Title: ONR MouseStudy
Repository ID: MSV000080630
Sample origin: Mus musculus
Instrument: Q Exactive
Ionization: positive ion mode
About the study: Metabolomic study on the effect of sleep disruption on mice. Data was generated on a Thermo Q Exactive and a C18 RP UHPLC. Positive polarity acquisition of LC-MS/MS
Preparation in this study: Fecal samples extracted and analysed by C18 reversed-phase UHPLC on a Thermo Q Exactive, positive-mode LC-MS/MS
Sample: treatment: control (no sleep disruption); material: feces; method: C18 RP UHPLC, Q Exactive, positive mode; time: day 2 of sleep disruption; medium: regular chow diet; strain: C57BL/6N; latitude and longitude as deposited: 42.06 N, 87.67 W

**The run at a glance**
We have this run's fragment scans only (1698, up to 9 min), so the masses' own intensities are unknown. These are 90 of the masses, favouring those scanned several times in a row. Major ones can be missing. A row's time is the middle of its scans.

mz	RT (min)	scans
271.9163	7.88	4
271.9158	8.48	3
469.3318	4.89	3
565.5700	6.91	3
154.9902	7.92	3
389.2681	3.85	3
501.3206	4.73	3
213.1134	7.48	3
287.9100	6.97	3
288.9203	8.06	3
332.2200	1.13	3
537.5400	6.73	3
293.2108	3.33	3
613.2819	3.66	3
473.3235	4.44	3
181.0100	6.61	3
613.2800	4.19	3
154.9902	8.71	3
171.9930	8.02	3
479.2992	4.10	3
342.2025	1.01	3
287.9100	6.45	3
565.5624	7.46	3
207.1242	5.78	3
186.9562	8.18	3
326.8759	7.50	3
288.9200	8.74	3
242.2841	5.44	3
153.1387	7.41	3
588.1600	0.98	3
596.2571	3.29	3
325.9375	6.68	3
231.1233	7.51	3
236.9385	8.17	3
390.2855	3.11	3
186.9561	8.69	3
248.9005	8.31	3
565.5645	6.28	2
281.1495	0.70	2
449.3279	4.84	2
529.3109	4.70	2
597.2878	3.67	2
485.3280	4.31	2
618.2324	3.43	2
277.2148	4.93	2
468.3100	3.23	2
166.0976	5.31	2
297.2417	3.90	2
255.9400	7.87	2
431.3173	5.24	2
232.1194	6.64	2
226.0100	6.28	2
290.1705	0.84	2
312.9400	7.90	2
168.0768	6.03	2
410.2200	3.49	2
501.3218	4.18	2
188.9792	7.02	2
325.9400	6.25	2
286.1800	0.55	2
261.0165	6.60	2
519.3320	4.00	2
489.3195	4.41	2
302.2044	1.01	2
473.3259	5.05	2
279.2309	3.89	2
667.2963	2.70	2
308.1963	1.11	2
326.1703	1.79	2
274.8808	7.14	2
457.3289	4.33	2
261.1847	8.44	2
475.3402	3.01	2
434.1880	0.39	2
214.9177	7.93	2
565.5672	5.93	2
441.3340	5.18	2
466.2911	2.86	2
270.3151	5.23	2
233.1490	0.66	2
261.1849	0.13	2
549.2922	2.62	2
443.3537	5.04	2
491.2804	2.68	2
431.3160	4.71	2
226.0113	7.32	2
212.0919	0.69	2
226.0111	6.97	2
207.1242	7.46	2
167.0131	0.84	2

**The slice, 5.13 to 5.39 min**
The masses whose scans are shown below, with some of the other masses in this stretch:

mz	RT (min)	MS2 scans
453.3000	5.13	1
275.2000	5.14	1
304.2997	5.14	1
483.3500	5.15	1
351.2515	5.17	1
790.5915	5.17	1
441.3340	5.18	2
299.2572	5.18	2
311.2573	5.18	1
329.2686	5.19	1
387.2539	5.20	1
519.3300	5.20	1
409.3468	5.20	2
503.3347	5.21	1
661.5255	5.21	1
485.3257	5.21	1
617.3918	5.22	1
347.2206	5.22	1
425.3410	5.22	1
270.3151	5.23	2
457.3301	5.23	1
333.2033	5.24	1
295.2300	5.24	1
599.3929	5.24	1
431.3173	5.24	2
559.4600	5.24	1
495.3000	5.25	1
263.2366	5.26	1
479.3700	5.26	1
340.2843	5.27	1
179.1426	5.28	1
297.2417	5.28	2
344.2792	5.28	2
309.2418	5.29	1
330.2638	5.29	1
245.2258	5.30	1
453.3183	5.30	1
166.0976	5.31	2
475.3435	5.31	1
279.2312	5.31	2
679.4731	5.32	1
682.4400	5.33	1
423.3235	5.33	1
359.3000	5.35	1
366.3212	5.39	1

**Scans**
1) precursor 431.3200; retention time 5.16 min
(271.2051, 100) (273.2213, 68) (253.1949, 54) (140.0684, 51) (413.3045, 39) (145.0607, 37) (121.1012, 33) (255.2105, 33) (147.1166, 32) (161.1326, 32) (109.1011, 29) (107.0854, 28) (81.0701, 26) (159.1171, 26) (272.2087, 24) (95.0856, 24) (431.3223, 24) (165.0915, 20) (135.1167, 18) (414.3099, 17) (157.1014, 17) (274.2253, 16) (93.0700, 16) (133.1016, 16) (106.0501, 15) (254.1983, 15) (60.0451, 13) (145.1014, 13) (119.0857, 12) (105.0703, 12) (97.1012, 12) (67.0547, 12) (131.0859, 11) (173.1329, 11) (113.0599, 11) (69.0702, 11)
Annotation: By mass alone: 173.1329 C13H17+, 161.1326 C12H17+, 159.1171 C12H15+, 157.1014 C12H13+, 147.1166 C11H15+, 145.1014 C11H13+, 135.1167 C10H15+, 133.1016 C10H13+, 131.0859 C10H11+, 119.0857 C9H11+, 109.1011 C8H13+, 107.0854 C8H11+, 106.0501 C3H8NO3+, 105.0703 C8H9+, 97.1012 C7H13+, 95.0856 C7H11+, 93.0700 C7H9+, 81.0701 C6H9+, 69.0702 C5H9+, 67.0547 C5H7+, 60.0451 C2H6NO+.

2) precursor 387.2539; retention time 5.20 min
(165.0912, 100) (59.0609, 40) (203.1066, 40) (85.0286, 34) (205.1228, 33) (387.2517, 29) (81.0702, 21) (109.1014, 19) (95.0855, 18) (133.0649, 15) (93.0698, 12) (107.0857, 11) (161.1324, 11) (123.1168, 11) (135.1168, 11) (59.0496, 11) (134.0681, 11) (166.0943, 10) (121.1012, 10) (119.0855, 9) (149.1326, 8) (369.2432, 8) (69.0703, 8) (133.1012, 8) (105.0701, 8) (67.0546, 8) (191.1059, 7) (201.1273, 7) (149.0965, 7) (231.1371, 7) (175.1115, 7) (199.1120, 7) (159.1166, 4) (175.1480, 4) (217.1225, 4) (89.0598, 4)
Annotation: Tentatively 9'-Carboxy-alpha-tocotrienol, CC(=CCCC1(C)CCc2c(C)c(O)c(C)c(C)c2O1)CCC=C(C)C(=O)O or a related isomer (C24H34O4, [M+H]+).
Possible structures for C24H34O4 [M+H]+ (probability): 9'-Carboxy-alpha-tocotrienol, CC(=CCCC1(C)CCc2c(C)c(O)c(C)c(C)c2O1)CCC=C(C)C(=O)O: 35%; CC(C)=CCCC(C)=CCOC(=O)C1(C)CCc2c(C)c(O)c(C)c(C)c2O1: 10%; CC(=CCCC1(C)CCc2cc(O)cc(C)c2O1)CCC=C(C)CCC(=O)O: 7%; other: 48%
Peak formulas, by exact mass: 387.2517 C24H35O4+ (precursor); 369.2432 C24H33O3+ (H2O lost); 231.1371 C15H19O2+; 217.1225 C14H17O2+; 205.1228 C13H17O2+; 203.1066 C13H15O2+; 201.1273 C14H17O+; 199.1120 C14H15O+; 191.1059 C12H15O2+; 175.1480 C13H19+; 175.1115 C12H15O+; 165.0912 C10H13O2+; 161.1324 C12H17+; 159.1166 C12H15+; 149.1326 C11H17+; 149.0965 C10H13O+; 135.1168 C10H15+; 133.1012 C10H13+; 133.0649 C9H9O+; 123.1168 C9H15+; 119.0855 C9H11+; 109.1014 C8H13+; 107.0857 C8H11+; 105.0701 C8H9+; 95.0855 C7H11+; 93.0698 C7H9+; 85.0286 C4H5O2+; 81.0702 C6H9+; 69.0703 C5H9+; 67.0546 C5H7+; 59.0496 C3H7O+

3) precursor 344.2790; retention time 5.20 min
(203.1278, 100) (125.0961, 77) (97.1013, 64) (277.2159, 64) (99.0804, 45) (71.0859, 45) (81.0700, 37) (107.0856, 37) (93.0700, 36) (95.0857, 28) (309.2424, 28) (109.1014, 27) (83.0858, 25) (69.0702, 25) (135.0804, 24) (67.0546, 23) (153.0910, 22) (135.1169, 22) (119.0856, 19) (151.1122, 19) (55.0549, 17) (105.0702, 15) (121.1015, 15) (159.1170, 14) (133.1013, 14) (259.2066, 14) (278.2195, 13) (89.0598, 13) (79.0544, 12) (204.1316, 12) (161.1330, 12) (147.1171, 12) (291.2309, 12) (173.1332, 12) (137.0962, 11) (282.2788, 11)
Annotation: Likely formula C19H34O4 ([M+NH4]+, ion C19H38NO4+).
Peak formulas, by exact mass: 309.2424 C19H33O3+ (H2O + NH3 lost); 291.2309 C19H31O2+ (2 H2O + NH3 lost); 282.2788 C18H36NO+ (CH2O3 lost); 277.2159 C18H29O2+; 259.2066 C18H27O+; 203.1278 C10H19O4+; 173.1332 C13H17+; 161.1330 C12H17+; 159.1170 C12H15+; 153.0910 C9H13O2+; 151.1122 C10H15O+; 147.1171 C11H15+; 137.0962 C9H13O+; 135.1169 C10H15+; 135.0804 C9H11O+; 133.1013 C10H13+; 125.0961 C8H13O+; 119.0856 C9H11+; 109.1014 C8H13+; 107.0856 C8H11+; 105.0702 C8H9+; 99.0804 C6H11O+; 97.1013 C7H13+; 95.0857 C7H11+; 93.0700 C7H9+; 83.0858 C6H11+; 81.0700 C6H9+; 79.0544 C6H7+; 71.0859 C5H11+; 69.0702 C5H9+; 67.0546 C5H7+; 55.0549 C4H7+

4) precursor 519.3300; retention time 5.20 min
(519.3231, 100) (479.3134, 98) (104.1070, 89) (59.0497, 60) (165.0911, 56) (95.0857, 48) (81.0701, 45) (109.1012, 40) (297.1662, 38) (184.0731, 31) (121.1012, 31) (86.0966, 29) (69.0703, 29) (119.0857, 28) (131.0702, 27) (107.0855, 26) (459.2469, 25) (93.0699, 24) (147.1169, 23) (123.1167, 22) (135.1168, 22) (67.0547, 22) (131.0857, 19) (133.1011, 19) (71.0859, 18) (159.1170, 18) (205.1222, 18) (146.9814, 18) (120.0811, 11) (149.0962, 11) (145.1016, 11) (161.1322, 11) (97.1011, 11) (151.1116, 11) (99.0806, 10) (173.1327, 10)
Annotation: By mass alone: 173.1327 C13H17+, 161.1322 C12H17+, 159.1170 C12H15+, 147.1169 C11H15+, 145.1016 C11H13+, 135.1168 C10H15+, 133.1011 C10H13+, 131.0857 C10H11+, 123.1167 C9H15+, 120.0811 C8H10N+, 119.0857 C9H11+, 109.1012 C8H13+, 107.0855 C8H11+, 104.1070 C5H14NO+, 97.1011 C7H13+, 95.0857 C7H11+, 93.0699 C7H9+, 86.0966 C5H12N+, 81.0701 C6H9+, 71.0859 C5H11+, 69.0703 C5H9+, 67.0547 C5H7+, 59.0497 C3H7O+.

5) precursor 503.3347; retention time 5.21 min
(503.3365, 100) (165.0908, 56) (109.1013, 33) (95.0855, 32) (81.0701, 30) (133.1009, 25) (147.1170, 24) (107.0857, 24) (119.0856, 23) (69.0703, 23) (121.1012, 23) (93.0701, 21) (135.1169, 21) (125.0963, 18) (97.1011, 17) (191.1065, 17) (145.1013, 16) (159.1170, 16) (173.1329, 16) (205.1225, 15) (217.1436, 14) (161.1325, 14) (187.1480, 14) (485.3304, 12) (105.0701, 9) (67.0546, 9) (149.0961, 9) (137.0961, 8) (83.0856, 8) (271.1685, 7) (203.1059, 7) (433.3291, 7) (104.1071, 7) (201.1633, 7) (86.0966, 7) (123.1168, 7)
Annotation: By mass alone: 173.1329 C13H17+, 161.1325 C12H17+, 159.1170 C12H15+, 147.1170 C11H15+, 145.1013 C11H13+, 135.1169 C10H15+, 133.1009 C10H13+, 123.1168 C9H15+, 119.0856 C9H11+, 109.1013 C8H13+, 107.0857 C8H11+, 105.0701 C8H9+, 104.1071 C5H14NO+, 97.1011 C7H13+, 95.0855 C7H11+, 93.0701 C7H9+, 86.0966 C5H12N+, 83.0856 C6H11+, 81.0701 C6H9+, 69.0703 C5H9+, 67.0546 C5H7+.

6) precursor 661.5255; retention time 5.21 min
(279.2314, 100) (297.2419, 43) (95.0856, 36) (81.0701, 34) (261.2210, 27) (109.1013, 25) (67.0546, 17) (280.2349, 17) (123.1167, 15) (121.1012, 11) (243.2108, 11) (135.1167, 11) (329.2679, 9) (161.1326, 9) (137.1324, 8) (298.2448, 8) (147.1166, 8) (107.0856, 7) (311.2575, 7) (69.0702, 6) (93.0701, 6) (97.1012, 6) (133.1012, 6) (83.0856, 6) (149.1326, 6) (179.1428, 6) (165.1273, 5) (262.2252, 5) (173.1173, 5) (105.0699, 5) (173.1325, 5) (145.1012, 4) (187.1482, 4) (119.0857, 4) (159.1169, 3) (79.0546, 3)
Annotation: Formula candidates: C37H73O9+ 0.52. If right, neutral C37H72O9, [M+H]+. Under C37H73O9+: peaks explained: 329.2679 C19H37O4+, 311.2575 C19H35O3+, 297.2419 C18H33O3+, 279.2314 C18H31O2+, 261.2210 C18H29O+, 243.2108 C18H27+, 179.1428 C12H19O+, 173.1325 C13H17+, 173.1173 C9H17O3+, 165.1273 C11H17O+, 161.1326 C12H17+, 149.1326 C11H17+, 147.1166 C11H15+, 145.1012 C11H13+, 137.1324 C10H17+, 135.1167 C10H15+, 133.1012 C10H13+, 123.1167 C9H15+, 109.1013 C8H13+, 107.0856 C8H11+, 105.0699 C8H9+, 97.1012 C7H13+, 95.0856 C7H11+, 93.0701 C7H9+, 83.0856 C6H11+, 81.0701 C6H9+, 69.0702 C5H9+, 67.0546 C5H7+.

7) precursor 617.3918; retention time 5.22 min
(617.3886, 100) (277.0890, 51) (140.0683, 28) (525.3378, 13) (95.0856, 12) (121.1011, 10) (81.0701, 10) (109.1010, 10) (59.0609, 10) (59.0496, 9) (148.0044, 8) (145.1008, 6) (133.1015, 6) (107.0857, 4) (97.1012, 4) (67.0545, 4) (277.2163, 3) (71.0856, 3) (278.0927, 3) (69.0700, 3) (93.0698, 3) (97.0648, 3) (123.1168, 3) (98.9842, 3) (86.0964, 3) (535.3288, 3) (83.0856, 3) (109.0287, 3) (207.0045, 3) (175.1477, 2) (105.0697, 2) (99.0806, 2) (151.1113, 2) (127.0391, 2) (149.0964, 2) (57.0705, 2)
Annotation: Tentative composition C30H58NaO11+. Another ion of the same compound would help confirm this.
Peak formulas, by exact mass: 617.3886 C30H58NaO11+ (precursor); 525.3378 C27H50NaO8+ (C3H8O3 lost); 277.2163 C18H29O2+; 277.0890 C9H18NaO8+; 175.1477 C13H19+; 151.1113 C10H15O+; 149.0964 C10H13O+; 145.1008 C11H13+; 133.1015 C10H13+; 127.0391 C6H7O3+; 123.1168 C9H15+; 109.1010 C8H13+; 109.0287 C6H5O2+; 107.0857 C8H11+; 105.0697 C8H9+; 99.0806 C6H11O+; 97.1012 C7H13+; 97.0648 C6H9O+; 95.0856 C7H11+; 93.0698 C7H9+; 83.0856 C6H11+; 81.0701 C6H9+; 71.0856 C5H11+; 69.0700 C5H9+; 67.0545 C5H7+; 59.0496 C3H7O+; 57.0705 C4H9+

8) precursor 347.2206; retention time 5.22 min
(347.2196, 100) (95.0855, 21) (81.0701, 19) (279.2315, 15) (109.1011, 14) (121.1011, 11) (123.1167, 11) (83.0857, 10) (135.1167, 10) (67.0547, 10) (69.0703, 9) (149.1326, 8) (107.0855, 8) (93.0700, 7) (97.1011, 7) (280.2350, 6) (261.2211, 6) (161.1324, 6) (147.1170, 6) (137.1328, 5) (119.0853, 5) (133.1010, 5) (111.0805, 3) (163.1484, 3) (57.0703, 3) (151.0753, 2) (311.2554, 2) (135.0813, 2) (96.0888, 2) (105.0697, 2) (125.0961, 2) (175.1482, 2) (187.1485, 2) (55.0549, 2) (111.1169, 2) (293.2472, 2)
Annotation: Tentative composition C19H32NaO4+.
Peak formulas, by exact mass: 347.2196 C19H32NaO4+ (precursor); 187.1485 C14H19+; 175.1482 C13H19+; 163.1484 C12H19+; 161.1324 C12H17+; 151.0753 C9H11O2+; 149.1326 C11H17+; 147.1170 C11H15+; 137.1328 C10H17+; 135.1167 C10H15+; 135.0813 C9H11O+; 133.1010 C10H13+; 125.0961 C8H13O+; 123.1167 C9H15+; 119.0853 C9H11+; 111.1169 C8H15+; 111.0805 C7H11O+; 109.1011 C8H13+; 107.0855 C8H11+; 105.0697 C8H9+; 97.1011 C7H13+; 95.0855 C7H11+; 93.0700 C7H9+; 83.0857 C6H11+; 81.0701 C6H9+; 69.0703 C5H9+; 67.0547 C5H7+; 57.0703 C4H9+; 55.0549 C4H7+

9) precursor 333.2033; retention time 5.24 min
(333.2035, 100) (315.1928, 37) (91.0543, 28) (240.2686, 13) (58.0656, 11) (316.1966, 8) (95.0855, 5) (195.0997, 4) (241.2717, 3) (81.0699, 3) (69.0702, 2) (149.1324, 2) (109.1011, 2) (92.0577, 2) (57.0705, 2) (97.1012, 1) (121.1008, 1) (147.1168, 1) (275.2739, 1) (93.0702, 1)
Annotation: Tentative composition C18H30NaO4+. Another ion of the same compound would help confirm this.
Peak formulas, by exact mass: 333.2035 C18H30NaO4+ (precursor); 315.1928 C18H28NaO3+ (H2O lost); 195.0997 C9H16NaO3+; 149.1324 C11H17+; 109.1011 C8H13+; 95.0855 C7H11+; 91.0543 C7H7+; 81.0699 C6H9+; 69.0702 C5H9+; 57.0705 C4H9+

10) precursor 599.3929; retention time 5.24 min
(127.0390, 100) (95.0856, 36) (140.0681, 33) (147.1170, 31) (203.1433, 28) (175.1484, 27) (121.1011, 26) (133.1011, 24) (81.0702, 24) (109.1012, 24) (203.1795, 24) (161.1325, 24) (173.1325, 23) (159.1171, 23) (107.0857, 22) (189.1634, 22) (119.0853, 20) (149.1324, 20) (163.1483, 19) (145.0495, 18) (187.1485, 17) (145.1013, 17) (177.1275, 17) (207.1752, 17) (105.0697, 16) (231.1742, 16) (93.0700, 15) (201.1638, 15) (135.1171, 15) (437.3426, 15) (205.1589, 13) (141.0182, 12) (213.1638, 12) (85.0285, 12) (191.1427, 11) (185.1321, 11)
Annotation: Likely formula C36H54O7 ([M+H]+, ion C36H55O7+).
Peak formulas, by exact mass: 437.3426 C30H45O2+; 231.1742 C16H23O+; 213.1638 C16H21+; 207.1752 C14H23O+; 205.1589 C14H21O+; 203.1795 C15H23+; 203.1433 C14H19O+; 201.1638 C15H21+; 191.1427 C13H19O+; 189.1634 C14H21+; 187.1485 C14H19+; 185.1321 C14H17+; 177.1275 C12H17O+; 175.1484 C13H19+; 173.1325 C13H17+; 163.1483 C12H19+; 161.1325 C12H17+; 159.1171 C12H15+; 149.1324 C11H17+; 147.1170 C11H15+; 145.1013 C11H13+; 145.0495 C6H9O4+; 141.0182 C6H5O4+; 135.1171 C10H15+; 133.1011 C10H13+; 127.0390 C6H7O3+; 119.0853 C9H11+; 109.1012 C8H13+; 107.0857 C8H11+; 105.0697 C8H9+; 95.0856 C7H11+; 93.0700 C7H9+; 85.0285 C4H5O2+; 81.0702 C6H9+

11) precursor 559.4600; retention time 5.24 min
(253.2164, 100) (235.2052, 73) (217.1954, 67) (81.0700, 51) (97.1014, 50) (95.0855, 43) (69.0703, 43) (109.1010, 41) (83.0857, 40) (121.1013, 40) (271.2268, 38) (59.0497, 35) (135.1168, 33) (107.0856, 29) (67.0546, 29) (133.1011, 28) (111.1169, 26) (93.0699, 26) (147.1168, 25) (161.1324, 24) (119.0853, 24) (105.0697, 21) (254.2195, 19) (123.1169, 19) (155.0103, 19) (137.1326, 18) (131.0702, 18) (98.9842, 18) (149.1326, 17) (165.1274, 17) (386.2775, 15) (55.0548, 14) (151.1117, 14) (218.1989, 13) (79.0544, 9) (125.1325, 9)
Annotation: Tentative composition C32H63O7+. Another ion of the same compound would help confirm this.
Peak formulas, by exact mass: 271.2268 C16H31O3+; 253.2164 C16H29O2+; 235.2052 C16H27O+; 217.1954 C16H25+; 165.1274 C11H17O+; 161.1324 C12H17+; 151.1117 C10H15O+; 149.1326 C11H17+; 147.1168 C11H15+; 137.1326 C10H17+; 135.1168 C10H15+; 133.1011 C10H13+; 131.0702 C6H11O3+; 125.1325 C9H17+; 123.1169 C9H15+; 119.0853 C9H11+; 111.1169 C8H15+; 109.1010 C8H13+; 107.0856 C8H11+; 105.0697 C8H9+; 97.1014 C7H13+; 95.0855 C7H11+; 93.0699 C7H9+; 83.0857 C6H11+; 81.0700 C6H9+; 79.0544 C6H7+; 69.0703 C5H9+; 67.0546 C5H7+; 59.0497 C3H7O+; 55.0548 C4H7+

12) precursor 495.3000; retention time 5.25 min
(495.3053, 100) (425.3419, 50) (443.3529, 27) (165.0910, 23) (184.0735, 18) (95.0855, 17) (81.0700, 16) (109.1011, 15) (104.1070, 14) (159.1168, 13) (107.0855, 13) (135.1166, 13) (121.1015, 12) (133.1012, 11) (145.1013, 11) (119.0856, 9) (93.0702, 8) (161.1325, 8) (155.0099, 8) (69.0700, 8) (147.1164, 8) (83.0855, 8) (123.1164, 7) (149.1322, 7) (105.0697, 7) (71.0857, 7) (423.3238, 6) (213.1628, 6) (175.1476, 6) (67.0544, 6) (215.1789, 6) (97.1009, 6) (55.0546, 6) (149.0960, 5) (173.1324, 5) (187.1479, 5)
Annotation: By mass alone: 173.1324 C13H17+, 161.1325 C12H17+, 159.1168 C12H15+, 149.1322 C11H17+, 145.1013 C11H13+, 135.1166 C10H15+, 133.1012 C10H13+, 119.0856 C9H11+, 109.1011 C8H13+, 107.0855 C8H11+, 105.0697 C8H9+, 104.1070 C5H14NO+, 97.1009 C7H13+, 95.0855 C7H11+, 93.0702 C7H9+, 83.0855 C6H11+, 81.0700 C6H9+, 71.0857 C5H11+, 69.0700 C5H9+, 67.0544 C5H7+, 55.0546 C4H7+.

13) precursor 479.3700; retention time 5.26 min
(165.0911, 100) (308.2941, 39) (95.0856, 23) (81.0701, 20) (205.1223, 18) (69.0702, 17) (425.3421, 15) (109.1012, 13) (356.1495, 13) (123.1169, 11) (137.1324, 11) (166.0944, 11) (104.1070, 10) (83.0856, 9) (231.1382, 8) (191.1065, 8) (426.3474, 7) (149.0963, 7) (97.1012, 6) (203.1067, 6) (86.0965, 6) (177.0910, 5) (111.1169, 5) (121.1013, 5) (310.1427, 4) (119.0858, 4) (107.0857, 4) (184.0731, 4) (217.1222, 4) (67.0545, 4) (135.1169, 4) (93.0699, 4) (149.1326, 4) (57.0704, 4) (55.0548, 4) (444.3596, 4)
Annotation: Tentatively Cc1c(C)c2c(c(C)c1O)CCC(C)(CCCC(C)CCCC(C)(O)CCC(O)C(C)(C)O)O2 or a related isomer (C29H50O5, [M+H]+).
Possible structures for C29H50O5 [M+H]+ (probability): Cc1c(C)c2c(c(C)c1O)CCC(C)(CCCC(C)CCCC(C)(O)CCC(O)C(C)(C)O)O2: 11%; CCC(O)C(O)CCC(C)(O)CCCC(C)CCCC1(C)CCc2c(C)c(O)c(C)c(C)c2O1: 6%; Cc1c(C)c2c(c(C)c1O)CCC(C)(CCCC(CO)CCCC(CO)CCCC(C)CO)O2: 4%; other: 79%
Peak formulas, by exact mass: 425.3421 C29H45O2+ (3 H2O lost); 231.1382 C15H19O2+; 205.1223 C13H17O2+; 203.1067 C13H15O2+; 191.1065 C12H15O2+; 177.0910 C11H13O2+; 165.0911 C10H13O2+; 149.0963 C10H13O+; 137.1324 C10H17+; 123.1169 C9H15+; 119.0858 C9H11+; 111.1169 C8H15+; 109.1012 C8H13+; 97.1012 C7H13+; 95.0856 C7H11+; 83.0856 C6H11+; 81.0701 C6H9+; 69.0702 C5H9+

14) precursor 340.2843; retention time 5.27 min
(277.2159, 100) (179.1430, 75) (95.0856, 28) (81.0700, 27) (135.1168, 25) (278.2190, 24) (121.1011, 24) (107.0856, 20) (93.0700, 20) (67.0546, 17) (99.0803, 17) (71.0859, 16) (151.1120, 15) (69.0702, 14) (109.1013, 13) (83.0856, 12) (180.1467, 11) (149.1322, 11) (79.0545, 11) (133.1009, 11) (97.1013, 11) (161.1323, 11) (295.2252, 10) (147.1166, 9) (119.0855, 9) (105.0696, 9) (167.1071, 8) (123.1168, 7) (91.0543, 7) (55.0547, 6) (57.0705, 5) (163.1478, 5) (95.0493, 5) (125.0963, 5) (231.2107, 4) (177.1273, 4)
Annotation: Likely formula C20H34O3 ([M+NH4]+, ion C20H38NO3+).
Peak formulas, by exact mass: 295.2252 C18H31O3+ (C2H7N lost); 277.2159 C18H29O2+; 231.2107 C17H27+; 179.1430 C12H19O+; 167.1071 C10H15O2+; 163.1478 C12H19+; 161.1323 C12H17+; 151.1120 C10H15O+; 149.1322 C11H17+; 147.1166 C11H15+; 135.1168 C10H15+; 133.1009 C10H13+; 125.0963 C8H13O+; 123.1168 C9H15+; 119.0855 C9H11+; 109.1013 C8H13+; 107.0856 C8H11+; 105.0696 C8H9+; 99.0803 C6H11O+; 97.1013 C7H13+; 95.0856 C7H11+; 95.0493 C6H7O+; 93.0700 C7H9+; 91.0543 C7H7+; 83.0856 C6H11+; 81.0700 C6H9+; 79.0545 C6H7+; 71.0859 C5H11+; 69.0702 C5H9+; 67.0546 C5H7+; 57.0705 C4H9+; 55.0547 C4H7+

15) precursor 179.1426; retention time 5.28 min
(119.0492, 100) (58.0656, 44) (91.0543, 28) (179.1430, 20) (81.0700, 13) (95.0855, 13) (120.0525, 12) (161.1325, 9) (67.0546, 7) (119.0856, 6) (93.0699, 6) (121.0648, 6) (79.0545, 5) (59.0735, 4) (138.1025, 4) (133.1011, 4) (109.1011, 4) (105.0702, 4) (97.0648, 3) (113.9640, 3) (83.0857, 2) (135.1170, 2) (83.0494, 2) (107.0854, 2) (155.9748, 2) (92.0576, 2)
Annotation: Ion formula C12H19O+; adduct and structure open.

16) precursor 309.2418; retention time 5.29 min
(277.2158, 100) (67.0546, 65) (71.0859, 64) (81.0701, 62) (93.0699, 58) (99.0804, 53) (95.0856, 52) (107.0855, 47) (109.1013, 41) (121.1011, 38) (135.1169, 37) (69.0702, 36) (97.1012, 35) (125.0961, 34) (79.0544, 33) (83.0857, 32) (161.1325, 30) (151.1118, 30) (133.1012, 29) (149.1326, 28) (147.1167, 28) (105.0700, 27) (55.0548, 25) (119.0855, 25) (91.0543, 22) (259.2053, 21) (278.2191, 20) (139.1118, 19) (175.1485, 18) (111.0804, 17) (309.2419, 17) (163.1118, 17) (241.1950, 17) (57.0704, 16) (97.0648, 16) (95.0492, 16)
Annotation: Tentatively the lipid FA 18:3;O methyl ester (C19H32O3, [M+H]+).
Peak formulas, by exact mass: 309.2419 C19H33O3+ (precursor); 277.2158 C18H29O2+ (CH4O lost); 259.2053 C18H27O+; 241.1950 C18H25+; 175.1485 C13H19+; 163.1118 C11H15O+; 161.1325 C12H17+; 151.1118 C10H15O+; 149.1326 C11H17+; 147.1167 C11H15+; 139.1118 C9H15O+; 135.1169 C10H15+; 133.1012 C10H13+; 125.0961 C8H13O+; 119.0855 C9H11+; 111.0804 C7H11O+; 109.1013 C8H13+; 107.0855 C8H11+; 105.0700 C8H9+; 99.0804 C6H11O+; 97.1012 C7H13+; 97.0648 C6H9O+; 95.0856 C7H11+; 95.0492 C6H7O+; 93.0699 C7H9+; 91.0543 C7H7+; 83.0857 C6H11+; 81.0701 C6H9+; 79.0544 C6H7+; 71.0859 C5H11+; 69.0702 C5H9+; 67.0546 C5H7+; 57.0704 C4H9+; 55.0548 C4H7+

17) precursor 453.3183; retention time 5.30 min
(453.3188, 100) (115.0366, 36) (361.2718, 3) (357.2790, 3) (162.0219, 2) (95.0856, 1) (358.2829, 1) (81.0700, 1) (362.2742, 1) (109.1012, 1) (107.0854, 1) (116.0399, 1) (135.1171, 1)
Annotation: Tentative composition C24H46NaO6+.
Peak formulas, by exact mass: 453.3188 C24H46NaO6+ (precursor); 115.0366 C3H8NaO3+

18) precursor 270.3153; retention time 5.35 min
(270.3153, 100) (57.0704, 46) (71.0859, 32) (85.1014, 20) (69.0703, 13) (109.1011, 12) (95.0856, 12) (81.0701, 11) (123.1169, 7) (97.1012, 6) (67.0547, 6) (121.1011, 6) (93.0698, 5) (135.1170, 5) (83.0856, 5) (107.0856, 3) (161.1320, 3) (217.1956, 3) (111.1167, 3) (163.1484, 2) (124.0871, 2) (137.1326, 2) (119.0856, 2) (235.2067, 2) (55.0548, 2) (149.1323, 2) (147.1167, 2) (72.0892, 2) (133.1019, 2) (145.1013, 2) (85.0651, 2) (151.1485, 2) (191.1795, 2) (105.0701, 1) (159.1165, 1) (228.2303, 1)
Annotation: Ion formula C18H40N+; adduct and structure open. This scan alone may not settle the call.
Possible structures for C18H36 [M+NH4]+ (probability): 15-methylheptadec-1-ene, C=CCCCCCCCCCCCCC(C)CC: 10%; other: 90%
Peak formulas, by exact mass: 270.3153 C18H40N+ (precursor); 111.1167 C8H15+; 97.1012 C7H13+; 85.1014 C6H13+; 83.0856 C6H11+; 71.0859 C5H11+; 69.0703 C5H9+; 57.0704 C4H9+; 55.0548 C4H7+

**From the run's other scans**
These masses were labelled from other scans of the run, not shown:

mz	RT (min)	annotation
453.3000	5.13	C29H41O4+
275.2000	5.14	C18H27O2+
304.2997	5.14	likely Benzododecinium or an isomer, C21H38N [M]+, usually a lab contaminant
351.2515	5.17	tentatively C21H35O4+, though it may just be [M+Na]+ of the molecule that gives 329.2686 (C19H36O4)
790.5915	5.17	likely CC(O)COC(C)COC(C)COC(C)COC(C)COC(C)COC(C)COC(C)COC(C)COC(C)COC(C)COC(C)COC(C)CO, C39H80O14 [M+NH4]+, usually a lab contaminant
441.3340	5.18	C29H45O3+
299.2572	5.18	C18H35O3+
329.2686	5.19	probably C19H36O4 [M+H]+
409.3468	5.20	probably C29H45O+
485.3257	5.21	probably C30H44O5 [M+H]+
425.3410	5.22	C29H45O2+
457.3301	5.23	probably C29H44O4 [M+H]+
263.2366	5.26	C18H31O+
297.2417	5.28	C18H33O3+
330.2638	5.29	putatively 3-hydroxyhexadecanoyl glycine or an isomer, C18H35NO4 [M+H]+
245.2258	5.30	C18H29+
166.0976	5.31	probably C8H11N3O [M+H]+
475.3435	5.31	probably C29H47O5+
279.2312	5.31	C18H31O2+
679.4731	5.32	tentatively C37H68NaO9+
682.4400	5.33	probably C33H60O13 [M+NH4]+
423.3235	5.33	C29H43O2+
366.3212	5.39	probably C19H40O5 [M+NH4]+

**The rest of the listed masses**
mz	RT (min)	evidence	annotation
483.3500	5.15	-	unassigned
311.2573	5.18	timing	probably [M+H-H2O]+ of the molecule that gives 329.2686 (C19H36O4)
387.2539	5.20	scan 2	tentatively 9'-Carboxy-alpha-tocotrienol or an isomer, C24H34O4 [M+H]+
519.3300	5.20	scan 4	unassigned
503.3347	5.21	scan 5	unassigned
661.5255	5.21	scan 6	unassigned
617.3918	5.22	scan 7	tentatively C30H58NaO11+
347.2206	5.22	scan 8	tentatively C19H32NaO4+
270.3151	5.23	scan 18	probably C18H40N+
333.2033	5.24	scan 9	tentatively C18H30NaO4+
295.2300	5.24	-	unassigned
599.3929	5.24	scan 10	probably C36H54O7 [M+H]+
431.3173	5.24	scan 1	unassigned
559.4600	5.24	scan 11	tentatively C32H63O7+
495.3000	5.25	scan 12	unassigned
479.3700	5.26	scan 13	tentatively Cc1c(C)c2c(c(C)c1O)CCC(C)(CCCC(C)CCCC(C)(O)CCC(O)C(C)(C)O)O2 or an isomer, C29H50O5 [M+H]+
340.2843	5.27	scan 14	probably C20H34O3 [M+NH4]+
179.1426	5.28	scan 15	probably C12H19O+
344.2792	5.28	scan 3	probably C19H34O4 [M+NH4]+
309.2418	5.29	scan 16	tentatively FA 18:3;O methyl ester, C19H32O3 [M+H]+
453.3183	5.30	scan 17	tentatively C24H46NaO6+
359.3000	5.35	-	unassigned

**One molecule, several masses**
- At 5.19 min, 2 masses probably come from one molecule, C19H36O4: 329.2686 [M+H]+ and 311.2573 [M+H-H2O]+.